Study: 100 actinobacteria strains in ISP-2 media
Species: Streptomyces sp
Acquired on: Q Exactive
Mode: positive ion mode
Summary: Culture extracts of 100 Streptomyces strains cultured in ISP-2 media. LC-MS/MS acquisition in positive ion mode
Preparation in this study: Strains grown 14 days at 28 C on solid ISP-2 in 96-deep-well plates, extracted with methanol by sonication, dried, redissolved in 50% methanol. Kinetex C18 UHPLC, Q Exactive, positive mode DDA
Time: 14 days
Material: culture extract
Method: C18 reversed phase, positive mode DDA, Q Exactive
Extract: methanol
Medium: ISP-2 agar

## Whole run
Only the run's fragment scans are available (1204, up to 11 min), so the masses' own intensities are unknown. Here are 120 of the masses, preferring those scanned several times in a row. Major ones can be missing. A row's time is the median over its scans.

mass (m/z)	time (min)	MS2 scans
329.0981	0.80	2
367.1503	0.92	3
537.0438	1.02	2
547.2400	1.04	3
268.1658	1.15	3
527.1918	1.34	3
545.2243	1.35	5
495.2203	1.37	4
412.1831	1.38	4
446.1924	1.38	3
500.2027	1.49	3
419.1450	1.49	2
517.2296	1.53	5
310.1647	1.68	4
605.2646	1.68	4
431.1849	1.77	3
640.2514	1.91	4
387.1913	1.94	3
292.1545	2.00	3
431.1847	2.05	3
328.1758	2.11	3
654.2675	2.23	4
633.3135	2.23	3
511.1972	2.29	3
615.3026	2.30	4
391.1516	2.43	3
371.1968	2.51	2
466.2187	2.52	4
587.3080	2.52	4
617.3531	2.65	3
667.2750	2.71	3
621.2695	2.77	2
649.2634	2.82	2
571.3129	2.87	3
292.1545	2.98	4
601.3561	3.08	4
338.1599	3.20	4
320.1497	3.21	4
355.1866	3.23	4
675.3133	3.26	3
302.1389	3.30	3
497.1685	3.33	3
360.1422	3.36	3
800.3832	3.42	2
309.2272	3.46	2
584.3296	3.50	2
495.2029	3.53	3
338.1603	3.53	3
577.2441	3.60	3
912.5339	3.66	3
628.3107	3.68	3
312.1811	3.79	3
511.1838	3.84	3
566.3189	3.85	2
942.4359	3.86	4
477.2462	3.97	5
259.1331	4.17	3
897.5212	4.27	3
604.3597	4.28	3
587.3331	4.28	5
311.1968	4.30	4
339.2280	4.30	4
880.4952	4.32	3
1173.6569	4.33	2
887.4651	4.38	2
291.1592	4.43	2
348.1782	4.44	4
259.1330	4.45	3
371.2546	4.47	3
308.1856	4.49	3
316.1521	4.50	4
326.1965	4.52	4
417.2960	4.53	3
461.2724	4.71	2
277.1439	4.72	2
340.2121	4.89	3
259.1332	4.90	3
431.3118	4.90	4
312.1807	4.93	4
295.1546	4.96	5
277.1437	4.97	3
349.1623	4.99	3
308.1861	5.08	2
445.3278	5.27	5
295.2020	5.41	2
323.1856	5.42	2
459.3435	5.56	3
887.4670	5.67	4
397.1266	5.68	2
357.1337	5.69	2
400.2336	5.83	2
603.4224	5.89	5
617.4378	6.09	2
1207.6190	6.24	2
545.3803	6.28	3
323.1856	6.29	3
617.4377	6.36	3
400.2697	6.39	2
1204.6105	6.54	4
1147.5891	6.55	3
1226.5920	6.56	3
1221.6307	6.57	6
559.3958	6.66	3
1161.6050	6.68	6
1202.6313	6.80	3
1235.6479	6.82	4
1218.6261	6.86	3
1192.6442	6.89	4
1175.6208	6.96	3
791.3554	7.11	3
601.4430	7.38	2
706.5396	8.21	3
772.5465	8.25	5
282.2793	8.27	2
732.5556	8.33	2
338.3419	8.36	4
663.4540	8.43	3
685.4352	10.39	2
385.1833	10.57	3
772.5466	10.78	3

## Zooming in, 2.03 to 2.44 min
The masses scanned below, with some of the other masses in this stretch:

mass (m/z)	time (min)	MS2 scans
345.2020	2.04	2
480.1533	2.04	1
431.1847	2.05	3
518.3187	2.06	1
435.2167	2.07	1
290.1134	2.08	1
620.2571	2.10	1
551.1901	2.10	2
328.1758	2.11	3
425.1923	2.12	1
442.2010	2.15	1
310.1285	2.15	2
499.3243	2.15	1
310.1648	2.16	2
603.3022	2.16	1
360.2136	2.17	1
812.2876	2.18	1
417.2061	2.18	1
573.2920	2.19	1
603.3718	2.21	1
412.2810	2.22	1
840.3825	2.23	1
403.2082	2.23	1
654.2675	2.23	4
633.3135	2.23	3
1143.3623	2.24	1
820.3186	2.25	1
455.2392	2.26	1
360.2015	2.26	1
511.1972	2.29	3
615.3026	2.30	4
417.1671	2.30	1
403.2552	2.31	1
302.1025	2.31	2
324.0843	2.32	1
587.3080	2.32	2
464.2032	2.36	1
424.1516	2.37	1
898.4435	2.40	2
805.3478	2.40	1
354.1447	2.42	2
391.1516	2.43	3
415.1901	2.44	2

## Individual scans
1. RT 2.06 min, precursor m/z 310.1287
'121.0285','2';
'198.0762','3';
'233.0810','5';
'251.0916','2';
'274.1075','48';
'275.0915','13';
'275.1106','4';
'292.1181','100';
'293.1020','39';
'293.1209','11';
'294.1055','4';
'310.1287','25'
Composition C15H20NO6+; not identified further.
Peaks: 233.0810 C13H13O4+ (loss of C2H7NO2) | 274.1075 C15H16NO4+ (loss of 2 H2O) | 275.0915 C15H15O5+ (loss of H2O + NH3) | 292.1181 C15H18NO5+ (loss of H2O) | 293.1020 C15H17O6+ (loss of NH3) | 310.1287 C15H20NO6+ (precursor)

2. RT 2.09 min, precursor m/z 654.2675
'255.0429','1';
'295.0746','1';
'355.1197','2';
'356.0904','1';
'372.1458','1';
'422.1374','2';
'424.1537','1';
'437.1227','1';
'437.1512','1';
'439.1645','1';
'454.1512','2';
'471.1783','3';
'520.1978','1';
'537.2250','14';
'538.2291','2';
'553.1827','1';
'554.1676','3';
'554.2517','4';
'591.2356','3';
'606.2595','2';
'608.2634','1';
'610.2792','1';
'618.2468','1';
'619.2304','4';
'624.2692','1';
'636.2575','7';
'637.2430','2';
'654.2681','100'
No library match. Ranked ion formulas (unconfirmed): C36H41NNaO9+ 0.29; C33H40N3O11+ 0.10. Losses from the precursor: NH3 to 637.2430, H2O to 636.2575, H2O + NH3 to 619.2304.

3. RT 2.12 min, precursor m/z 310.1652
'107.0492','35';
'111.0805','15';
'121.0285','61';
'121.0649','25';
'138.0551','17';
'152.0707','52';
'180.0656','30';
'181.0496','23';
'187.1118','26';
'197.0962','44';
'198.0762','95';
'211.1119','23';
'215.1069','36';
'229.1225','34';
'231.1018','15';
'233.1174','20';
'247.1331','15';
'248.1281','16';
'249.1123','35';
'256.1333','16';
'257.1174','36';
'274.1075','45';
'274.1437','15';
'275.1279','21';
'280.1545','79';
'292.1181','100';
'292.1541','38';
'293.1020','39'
Composition C16H24NO5+; not identified further.
Peaks: 107.0492 C7H7O+ | 111.0805 C7H11O+ (loss of C9H13NO4) | 121.0285 C7H5O2+ (loss of C9H19NO3) | 121.0649 C8H9O+ (loss of C8H15NO4) | 138.0551 C7H8NO2+ (loss of C9H16O3) | 152.0707 C8H10NO2+ (loss of C8H14O3) | 180.0656 C9H10NO3+ (loss of C7H14O2) | 181.0496 C9H9O4+ (loss of C7H15NO) | 187.1118 C13H15O+ (loss of C3H9NO4) | 197.0962 C14H13O+ | 198.0762 C9H12NO4+ (loss of C7H12O) | 211.1119 C15H15O+ | 215.1069 C14H15O2+ | 229.1225 C15H17O2+ | 231.1018 C14H15O3+ | 233.1174 C14H17O3+ (loss of C2H7NO2) | 247.1331 C15H19O3+ (loss of CH5NO2) | 248.1281 C14H18NO3+ (loss of C2H6O2) | 249.1123 C14H17O4+ (loss of C2H7NO) | 256.1333 C16H18NO2+ (loss of 3 H2O) | 257.1174 C16H17O3+ (loss of 2 H2O + NH3) | 274.1437 C16H20NO3+ (loss of 2 H2O) | 275.1279 C16H19O4+ (loss of H2O + NH3) | 280.1545 C15H22NO4+ (loss of CH2O) | 292.1541 C16H22NO4+ (loss of H2O)

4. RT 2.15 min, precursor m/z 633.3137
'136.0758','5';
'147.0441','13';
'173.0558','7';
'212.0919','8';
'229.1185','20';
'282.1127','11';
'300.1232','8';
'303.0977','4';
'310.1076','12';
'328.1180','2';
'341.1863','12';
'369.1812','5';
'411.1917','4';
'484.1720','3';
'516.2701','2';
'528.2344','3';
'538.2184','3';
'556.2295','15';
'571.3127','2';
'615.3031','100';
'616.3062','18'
Tentative composition C31H45N4O10+.
Peaks: 136.0758 C8H10NO+ | 147.0441 C9H7O2+ | 173.0558 C6H9N2O4+ | 212.0919 C10H14NO4+ | 229.1185 C10H17N2O4+ | 282.1127 C17H16NO3+ | 300.1232 C17H18NO4+ | 303.0977 C15H15N2O5+ | 310.1076 C18H16NO4+ | 341.1863 C20H25N2O3+ | 369.1812 C21H25N2O4+ | 556.2295 C28H34N3O9+ | 615.3031 C31H43N4O9+ (loss of H2O)

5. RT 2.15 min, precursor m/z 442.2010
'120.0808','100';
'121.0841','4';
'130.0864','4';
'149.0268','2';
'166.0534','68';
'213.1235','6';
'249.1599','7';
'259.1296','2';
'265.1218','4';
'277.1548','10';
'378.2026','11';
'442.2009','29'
C20H32N3O6S+; most likely C20H31N3O6S as [M+H]+. No structure assigned.
Chance of each structure for C20H31N3O6S [M+H]+: CC(C)C(NC(=O)C(O)C(N)Cc1ccccc1)C(=O)NC(CCS(C)=O)C(=O)O (in silico), p=0.12 | other, p=0.88
Peaks: 120.0808 C8H10N+ | 166.0534 C5H12NO3S+ | 213.1235 C10H17N2O3+ | 249.1599 C14H21N2O2+ (loss of C6H11NO4S) | 277.1548 C15H21N2O3+ (loss of C5H11NO3S) | 378.2026 C19H28N3O5+ (loss of CH4OS) | 442.2009 C20H32N3O6S+ (precursor)

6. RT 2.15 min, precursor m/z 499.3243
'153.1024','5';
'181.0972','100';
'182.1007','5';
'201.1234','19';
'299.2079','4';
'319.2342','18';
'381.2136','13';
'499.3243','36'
C23H43N6O6+; most likely C23H42N6O6 as [M+H]+. No structure assigned. Class: Fatty Acyls.
Peaks: 153.1024 C8H13N2O+ | 181.0972 C9H13N2O2+ | 201.1234 C9H17N2O3+ | 299.2079 C14H27N4O3+ | 319.2342 C14H31N4O4+ (loss of C9H12N2O2) | 381.2136 C18H29N4O5+ (loss of C5H14N2O) | 499.3243 C23H43N6O6+ (precursor)

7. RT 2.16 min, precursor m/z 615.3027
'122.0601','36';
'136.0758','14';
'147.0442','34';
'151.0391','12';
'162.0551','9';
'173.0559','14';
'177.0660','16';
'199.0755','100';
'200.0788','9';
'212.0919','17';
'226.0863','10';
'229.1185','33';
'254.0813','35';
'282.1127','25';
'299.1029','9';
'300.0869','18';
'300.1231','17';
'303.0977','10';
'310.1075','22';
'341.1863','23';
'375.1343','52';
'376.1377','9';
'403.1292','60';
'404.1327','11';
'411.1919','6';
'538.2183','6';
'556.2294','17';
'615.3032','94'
Tentative composition C31H43N4O9+. A better scan would help confirm this.
Peaks: 122.0601 C7H8NO+ | 136.0758 C8H10NO+ | 147.0442 C9H7O2+ | 151.0391 C8H7O3+ | 162.0551 C9H8NO2+ | 173.0559 C6H9N2O4+ | 177.0660 C9H9N2O2+ | 199.0755 C13H11O2+ | 212.0919 C10H14NO4+ | 226.0863 C14H12NO2+ | 229.1185 C10H17N2O4+ | 254.0813 C15H12NO3+ | 282.1127 C17H16NO3+ | 299.1029 C16H15N2O4+ | 300.0869 C16H14NO5+ | 300.1231 C17H18NO4+ | 303.0977 C15H15N2O5+ | 310.1075 C18H16NO4+ | 341.1863 C20H25N2O3+ | 411.1919 C23H27N2O5+ | 538.2183 C28H32N3O8+ | 556.2294 C28H34N3O9+ (loss of C3H9N) | 615.3032 C31H43N4O9+ (precursor)

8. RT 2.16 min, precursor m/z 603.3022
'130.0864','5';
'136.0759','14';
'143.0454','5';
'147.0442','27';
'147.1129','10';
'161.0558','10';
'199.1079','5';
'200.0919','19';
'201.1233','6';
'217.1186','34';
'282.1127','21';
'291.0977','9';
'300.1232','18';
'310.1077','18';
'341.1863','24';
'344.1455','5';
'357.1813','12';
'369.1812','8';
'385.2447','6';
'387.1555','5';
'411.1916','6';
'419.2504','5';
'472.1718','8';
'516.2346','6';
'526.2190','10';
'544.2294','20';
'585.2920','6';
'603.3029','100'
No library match. Ranked ion formulas (unconfirmed): C30H43N4O9+ 0.20. Losses from the precursor: H2O to 585.2920, C3H9N to 544.2294. Fragments with one fitting formula: 147.1129 C6H15N2O2+, 143.0454 C5H7N2O3+, 136.0759 C8H10NO+. Possible markers: 136.0759 (tyrosine immonium).

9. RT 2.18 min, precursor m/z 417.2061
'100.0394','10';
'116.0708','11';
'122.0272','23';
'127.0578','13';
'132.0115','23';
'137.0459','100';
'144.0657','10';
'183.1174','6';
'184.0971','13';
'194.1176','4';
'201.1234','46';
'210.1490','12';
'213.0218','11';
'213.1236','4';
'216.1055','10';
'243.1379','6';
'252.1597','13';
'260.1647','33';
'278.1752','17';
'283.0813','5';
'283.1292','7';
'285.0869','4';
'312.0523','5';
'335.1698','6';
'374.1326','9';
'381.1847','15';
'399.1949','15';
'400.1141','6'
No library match. No confident formula. Losses from the precursor: H2O to 399.1949, 2 H2O to 381.1847. Fragments with one fitting formula: 144.0657 C6H10NO3+, 116.0708 C5H10NO2+, 100.0394 C4H6NO2+.

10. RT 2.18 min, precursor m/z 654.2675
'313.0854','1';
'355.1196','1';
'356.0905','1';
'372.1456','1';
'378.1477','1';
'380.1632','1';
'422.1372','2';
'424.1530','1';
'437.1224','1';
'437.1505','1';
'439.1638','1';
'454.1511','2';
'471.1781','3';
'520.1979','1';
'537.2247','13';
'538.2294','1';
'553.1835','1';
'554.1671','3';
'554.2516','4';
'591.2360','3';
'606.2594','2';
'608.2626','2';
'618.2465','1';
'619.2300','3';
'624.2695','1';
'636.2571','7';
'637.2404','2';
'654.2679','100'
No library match. Ranked ion formulas (unconfirmed): C33H40N3O11+ 0.23. Losses from the precursor: NH3 to 637.2404, H2O to 636.2571, H2O + NH3 to 619.2300, CH2O2 to 608.2626.

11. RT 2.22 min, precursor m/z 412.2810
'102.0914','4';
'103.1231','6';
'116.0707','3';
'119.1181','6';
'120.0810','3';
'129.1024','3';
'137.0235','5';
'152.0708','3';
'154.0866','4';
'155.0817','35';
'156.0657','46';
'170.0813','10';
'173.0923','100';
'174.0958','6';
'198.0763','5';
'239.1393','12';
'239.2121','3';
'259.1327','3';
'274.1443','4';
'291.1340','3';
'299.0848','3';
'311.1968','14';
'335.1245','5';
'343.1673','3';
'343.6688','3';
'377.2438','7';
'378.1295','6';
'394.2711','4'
Tentative composition C21H38N3O5+.
Peaks: 103.1231 C5H15N2+ | 119.1181 C5H15N2O+ | 137.0235 C7H5O3+ | 155.0817 C7H11N2O2+ | 156.0657 C7H10NO3+ | 170.0813 C8H12NO3+ | 173.0923 C7H13N2O3+ | 198.0763 C9H12NO4+ | 239.1393 C12H19N2O3+ (loss of C9H19NO2) | 311.1968 C16H27N2O4+ (loss of C5H11NO) | 377.2438 C21H33N2O4+ (loss of H2O + NH3) | 394.2711 C21H36N3O4+ (loss of H2O)

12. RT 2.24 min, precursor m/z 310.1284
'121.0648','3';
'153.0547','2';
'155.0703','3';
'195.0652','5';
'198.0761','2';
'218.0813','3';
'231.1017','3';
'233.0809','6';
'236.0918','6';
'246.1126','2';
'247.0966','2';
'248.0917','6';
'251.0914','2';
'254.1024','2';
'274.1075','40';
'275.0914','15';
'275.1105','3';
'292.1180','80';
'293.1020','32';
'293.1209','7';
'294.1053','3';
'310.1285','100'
C15H20NO6+; most likely C15H19NO6 as [M+H]+. No structure assigned.
Peaks: 155.0703 C8H11O3+ (loss of C7H9NO3) | 195.0652 C10H11O4+ (loss of C5H9NO2) | 233.0809 C13H13O4+ (loss of C2H7NO2) | 236.0918 C12H14NO4+ (loss of C3H6O2) | 248.0917 C13H14NO4+ (loss of C2H6O2) | 274.1075 C15H16NO4+ (loss of 2 H2O) | 275.0914 C15H15O5+ (loss of H2O + NH3) | 292.1180 C15H18NO5+ (loss of H2O) | 293.1020 C15H17O6+ (loss of NH3) | 310.1285 C15H20NO6+ (precursor)

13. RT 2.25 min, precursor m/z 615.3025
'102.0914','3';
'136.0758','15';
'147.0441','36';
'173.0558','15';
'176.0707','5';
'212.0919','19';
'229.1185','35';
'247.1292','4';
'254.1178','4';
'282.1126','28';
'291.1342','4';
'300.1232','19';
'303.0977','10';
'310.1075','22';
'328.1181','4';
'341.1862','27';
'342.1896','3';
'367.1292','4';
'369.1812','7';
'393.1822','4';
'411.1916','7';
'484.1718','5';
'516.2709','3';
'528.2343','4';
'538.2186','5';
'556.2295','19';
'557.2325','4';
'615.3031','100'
Tentative composition C31H43N4O9+.
Peaks: 102.0914 C5H12NO+ | 136.0758 C8H10NO+ | 147.0441 C9H7O2+ | 173.0558 C6H9N2O4+ | 176.0707 C10H10NO2+ | 212.0919 C10H14NO4+ | 229.1185 C10H17N2O4+ | 247.1292 C10H19N2O5+ | 254.1178 C16H16NO2+ | 282.1126 C17H16NO3+ | 291.1342 C15H19N2O4+ | 300.1232 C17H18NO4+ | 303.0977 C15H15N2O5+ | 310.1075 C18H16NO4+ | 328.1181 C18H18NO5+ | 341.1862 C20H25N2O3+ | 367.1292 C20H19N2O5+ | 369.1812 C21H25N2O4+ | 393.1822 C23H25N2O4+ | 411.1916 C23H27N2O5+ | 484.1718 C24H26N3O8+ (loss of C7H17NO) | 516.2709 C27H38N3O7+ (loss of C4H5NO2) | 528.2343 C27H34N3O8+ (loss of C4H9NO) | 538.2186 C28H32N3O8+ | 556.2295 C28H34N3O9+ (loss of C3H9N) | 615.3031 C31H43N4O9+ (precursor)

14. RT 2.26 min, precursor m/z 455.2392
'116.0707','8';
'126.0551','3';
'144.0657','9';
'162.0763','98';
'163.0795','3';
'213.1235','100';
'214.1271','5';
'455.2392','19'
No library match. Ranked ion formulas (unconfirmed): C22H35N2O8+ 0.76. If right, neutral C22H34N2O8, [M+H]+. Assuming C22H35N2O8+: fragment formulas: 213.1235 C10H17N2O3+, 162.0763 C6H12NO4+, 144.0657 C6H10NO3+, 116.0707 C5H10NO2+.

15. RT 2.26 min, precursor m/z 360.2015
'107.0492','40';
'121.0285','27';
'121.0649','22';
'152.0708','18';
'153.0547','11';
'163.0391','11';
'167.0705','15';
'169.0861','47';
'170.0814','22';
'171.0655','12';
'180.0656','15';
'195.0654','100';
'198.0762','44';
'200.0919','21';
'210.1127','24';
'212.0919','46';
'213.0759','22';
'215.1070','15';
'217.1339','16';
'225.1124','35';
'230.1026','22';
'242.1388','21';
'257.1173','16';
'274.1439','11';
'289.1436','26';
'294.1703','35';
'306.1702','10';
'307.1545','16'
Tentative composition C17H30NO7+.
Peaks: 107.0492 C7H7O+ | 121.0285 C7H5O2+ | 121.0649 C8H9O+ | 152.0708 C8H10NO2+ | 153.0547 C8H9O3+ | 163.0391 C9H7O3+ | 167.0705 C9H11O3+ (loss of C8H19NO4) | 169.0861 C9H13O3+ (loss of C8H17NO4) | 170.0814 C8H12NO3+ (loss of C9H18O4) | 171.0655 C8H11O4+ (loss of C9H19NO3) | 180.0656 C9H10NO3+ | 195.0654 C10H11O4+ | 198.0762 C9H12NO4+ (loss of C8H18O3) | 200.0919 C9H14NO4+ (loss of C8H16O3) | 210.1127 C11H16NO3+ (loss of C6H14O4) | 212.0919 C10H14NO4+ (loss of C7H16O3) | 213.0759 C10H13O5+ (loss of C7H17NO2) | 215.1070 C14H15O2+ | 225.1124 C12H17O4+ (loss of C5H13NO3) | 230.1026 C10H16NO5+ (loss of C7H14O2) | 242.1388 C12H20NO4+ (loss of C5H10O3) | 257.1173 C16H17O3+ | 274.1439 C16H20NO3+ | 289.1436 C17H21O4+ | 294.1703 C16H24NO4+ | 306.1702 C17H24NO4+ (loss of 3 H2O) | 307.1545 C17H23O5+ (loss of 2 H2O + NH3)

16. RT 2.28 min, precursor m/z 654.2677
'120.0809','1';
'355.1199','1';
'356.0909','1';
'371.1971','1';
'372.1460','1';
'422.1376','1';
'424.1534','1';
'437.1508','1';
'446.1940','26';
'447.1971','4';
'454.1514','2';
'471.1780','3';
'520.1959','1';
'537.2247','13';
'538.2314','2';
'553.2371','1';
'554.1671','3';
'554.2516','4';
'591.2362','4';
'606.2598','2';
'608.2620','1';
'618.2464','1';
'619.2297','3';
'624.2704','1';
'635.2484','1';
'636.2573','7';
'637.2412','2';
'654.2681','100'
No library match. Ranked ion formulas (unconfirmed): C36H41NNaO9+ 0.29. Losses from the precursor: H2O to 636.2573, H2O + NH3 to 619.2297. Fragments with one fitting formula: 120.0809 C8H10N+.

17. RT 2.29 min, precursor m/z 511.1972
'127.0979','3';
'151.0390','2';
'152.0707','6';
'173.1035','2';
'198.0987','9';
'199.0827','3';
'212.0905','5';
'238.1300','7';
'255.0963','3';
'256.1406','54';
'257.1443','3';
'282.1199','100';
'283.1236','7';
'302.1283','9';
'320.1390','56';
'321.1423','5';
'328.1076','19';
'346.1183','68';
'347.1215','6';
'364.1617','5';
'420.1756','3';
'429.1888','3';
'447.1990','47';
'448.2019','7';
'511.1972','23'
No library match. No confident formula.

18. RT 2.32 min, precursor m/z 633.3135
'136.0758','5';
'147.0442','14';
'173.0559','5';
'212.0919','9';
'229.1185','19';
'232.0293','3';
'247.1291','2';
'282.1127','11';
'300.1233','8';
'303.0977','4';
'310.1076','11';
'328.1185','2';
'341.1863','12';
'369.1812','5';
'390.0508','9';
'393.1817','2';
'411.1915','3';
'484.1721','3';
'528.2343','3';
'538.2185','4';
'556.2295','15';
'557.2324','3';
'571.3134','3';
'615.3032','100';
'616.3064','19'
Tentative composition C31H45N4O10+.
Peaks: 136.0758 C8H10NO+ | 147.0442 C9H7O2+ | 173.0559 C6H9N2O4+ | 212.0919 C10H14NO4+ | 229.1185 C10H17N2O4+ | 282.1127 C17H16NO3+ | 300.1233 C17H18NO4+ | 310.1076 C18H16NO4+ | 341.1863 C20H25N2O3+ | 369.1812 C21H25N2O4+ | 556.2295 C28H34N3O9+ | 615.3032 C31H43N4O9+ (loss of H2O)

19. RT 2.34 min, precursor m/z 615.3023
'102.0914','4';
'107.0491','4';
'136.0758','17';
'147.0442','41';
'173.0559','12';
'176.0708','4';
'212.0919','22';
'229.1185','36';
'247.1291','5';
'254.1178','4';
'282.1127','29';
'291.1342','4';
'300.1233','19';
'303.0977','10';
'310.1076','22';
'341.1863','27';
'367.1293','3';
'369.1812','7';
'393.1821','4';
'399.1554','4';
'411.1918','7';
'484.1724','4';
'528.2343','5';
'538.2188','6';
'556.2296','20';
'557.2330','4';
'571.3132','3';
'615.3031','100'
Tentative composition C31H43N4O9+.
Peaks: 102.0914 C5H12NO+ | 107.0491 C7H7O+ | 136.0758 C8H10NO+ | 147.0442 C9H7O2+ | 173.0559 C6H9N2O4+ | 176.0708 C10H10NO2+ | 212.0919 C10H14NO4+ | 229.1185 C10H17N2O4+ | 247.1291 C10H19N2O5+ | 254.1178 C16H16NO2+ | 282.1127 C17H16NO3+ | 291.1342 C15H19N2O4+ | 300.1233 C17H18NO4+ | 303.0977 C15H15N2O5+ | 310.1076 C18H16NO4+ | 341.1863 C20H25N2O3+ | 367.1293 C20H19N2O5+ | 369.1812 C21H25N2O4+ | 393.1821 C23H25N2O4+ | 399.1554 C21H23N2O6+ | 411.1918 C23H27N2O5+ | 484.1724 C24H26N3O8+ (loss of C7H17NO) | 528.2343 C27H34N3O8+ (loss of C4H9NO) | 538.2188 C28H32N3O8+ | 556.2296 C28H34N3O9+ (loss of C3H9N) | 571.3132 C30H43N4O7+ (loss of CO2) | 615.3031 C31H43N4O9+ (precursor)

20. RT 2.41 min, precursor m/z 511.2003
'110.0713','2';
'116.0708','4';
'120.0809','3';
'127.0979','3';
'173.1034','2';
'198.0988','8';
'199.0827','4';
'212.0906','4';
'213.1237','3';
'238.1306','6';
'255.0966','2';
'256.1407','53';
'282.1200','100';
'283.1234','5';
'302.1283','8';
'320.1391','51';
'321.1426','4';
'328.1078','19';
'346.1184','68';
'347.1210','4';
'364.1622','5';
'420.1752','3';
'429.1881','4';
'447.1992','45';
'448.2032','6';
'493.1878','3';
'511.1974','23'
Best formula C24H24F2N8O3 as [M+H]+; not identified further.
Peaks: 256.1407 C10H18N5O3+ | 282.1200 C9H14N8O3+• | 302.1283 C19H16N3O+ | 346.1184 C20H16N3O3+ (loss of C4H9F2N5) | 511.1974 C24H25F2N8O3+ (precursor)

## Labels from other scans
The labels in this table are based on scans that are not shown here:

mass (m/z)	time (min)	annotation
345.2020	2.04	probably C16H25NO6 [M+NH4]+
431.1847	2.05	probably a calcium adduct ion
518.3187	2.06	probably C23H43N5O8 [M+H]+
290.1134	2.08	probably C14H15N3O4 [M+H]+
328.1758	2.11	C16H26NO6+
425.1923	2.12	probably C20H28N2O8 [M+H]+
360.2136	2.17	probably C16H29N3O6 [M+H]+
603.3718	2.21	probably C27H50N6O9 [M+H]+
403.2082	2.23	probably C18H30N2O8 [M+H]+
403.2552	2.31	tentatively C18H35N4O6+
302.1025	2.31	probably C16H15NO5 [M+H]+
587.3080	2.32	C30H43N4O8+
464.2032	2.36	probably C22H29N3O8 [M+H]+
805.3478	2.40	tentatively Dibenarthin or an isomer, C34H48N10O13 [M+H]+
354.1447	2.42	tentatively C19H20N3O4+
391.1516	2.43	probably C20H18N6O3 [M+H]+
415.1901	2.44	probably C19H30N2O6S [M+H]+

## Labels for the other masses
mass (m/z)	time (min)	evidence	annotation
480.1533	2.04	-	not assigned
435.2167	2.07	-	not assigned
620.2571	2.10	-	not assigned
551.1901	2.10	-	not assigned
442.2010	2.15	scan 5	probably C20H31N3O6S [M+H]+
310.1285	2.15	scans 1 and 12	probably C15H19NO6 [M+H]+
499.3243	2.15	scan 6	probably C23H42N6O6 [M+H]+
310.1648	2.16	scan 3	C16H24NO5+
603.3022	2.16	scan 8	not assigned
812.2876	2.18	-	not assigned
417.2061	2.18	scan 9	not assigned
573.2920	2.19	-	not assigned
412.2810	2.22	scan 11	tentatively C21H38N3O5+
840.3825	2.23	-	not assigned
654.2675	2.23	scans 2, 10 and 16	not assigned
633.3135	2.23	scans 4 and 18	tentatively C31H45N4O10+
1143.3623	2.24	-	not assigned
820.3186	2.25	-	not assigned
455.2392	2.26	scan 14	not assigned
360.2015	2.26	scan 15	tentatively C17H30NO7+
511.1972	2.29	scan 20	probably C24H24F2N8O3 [M+H]+
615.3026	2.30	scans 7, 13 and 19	tentatively C31H43N4O9+
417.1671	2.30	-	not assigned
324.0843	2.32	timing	probably [M+Na]+ of the molecule that gives 302.1025 (C16H15NO5)
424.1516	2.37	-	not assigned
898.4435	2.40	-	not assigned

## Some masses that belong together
- At 2.31 min, 2 masses probably come from one molecule, C16H15NO5: 302.1025 [M+H]+ and 324.0843 [M+Na]+.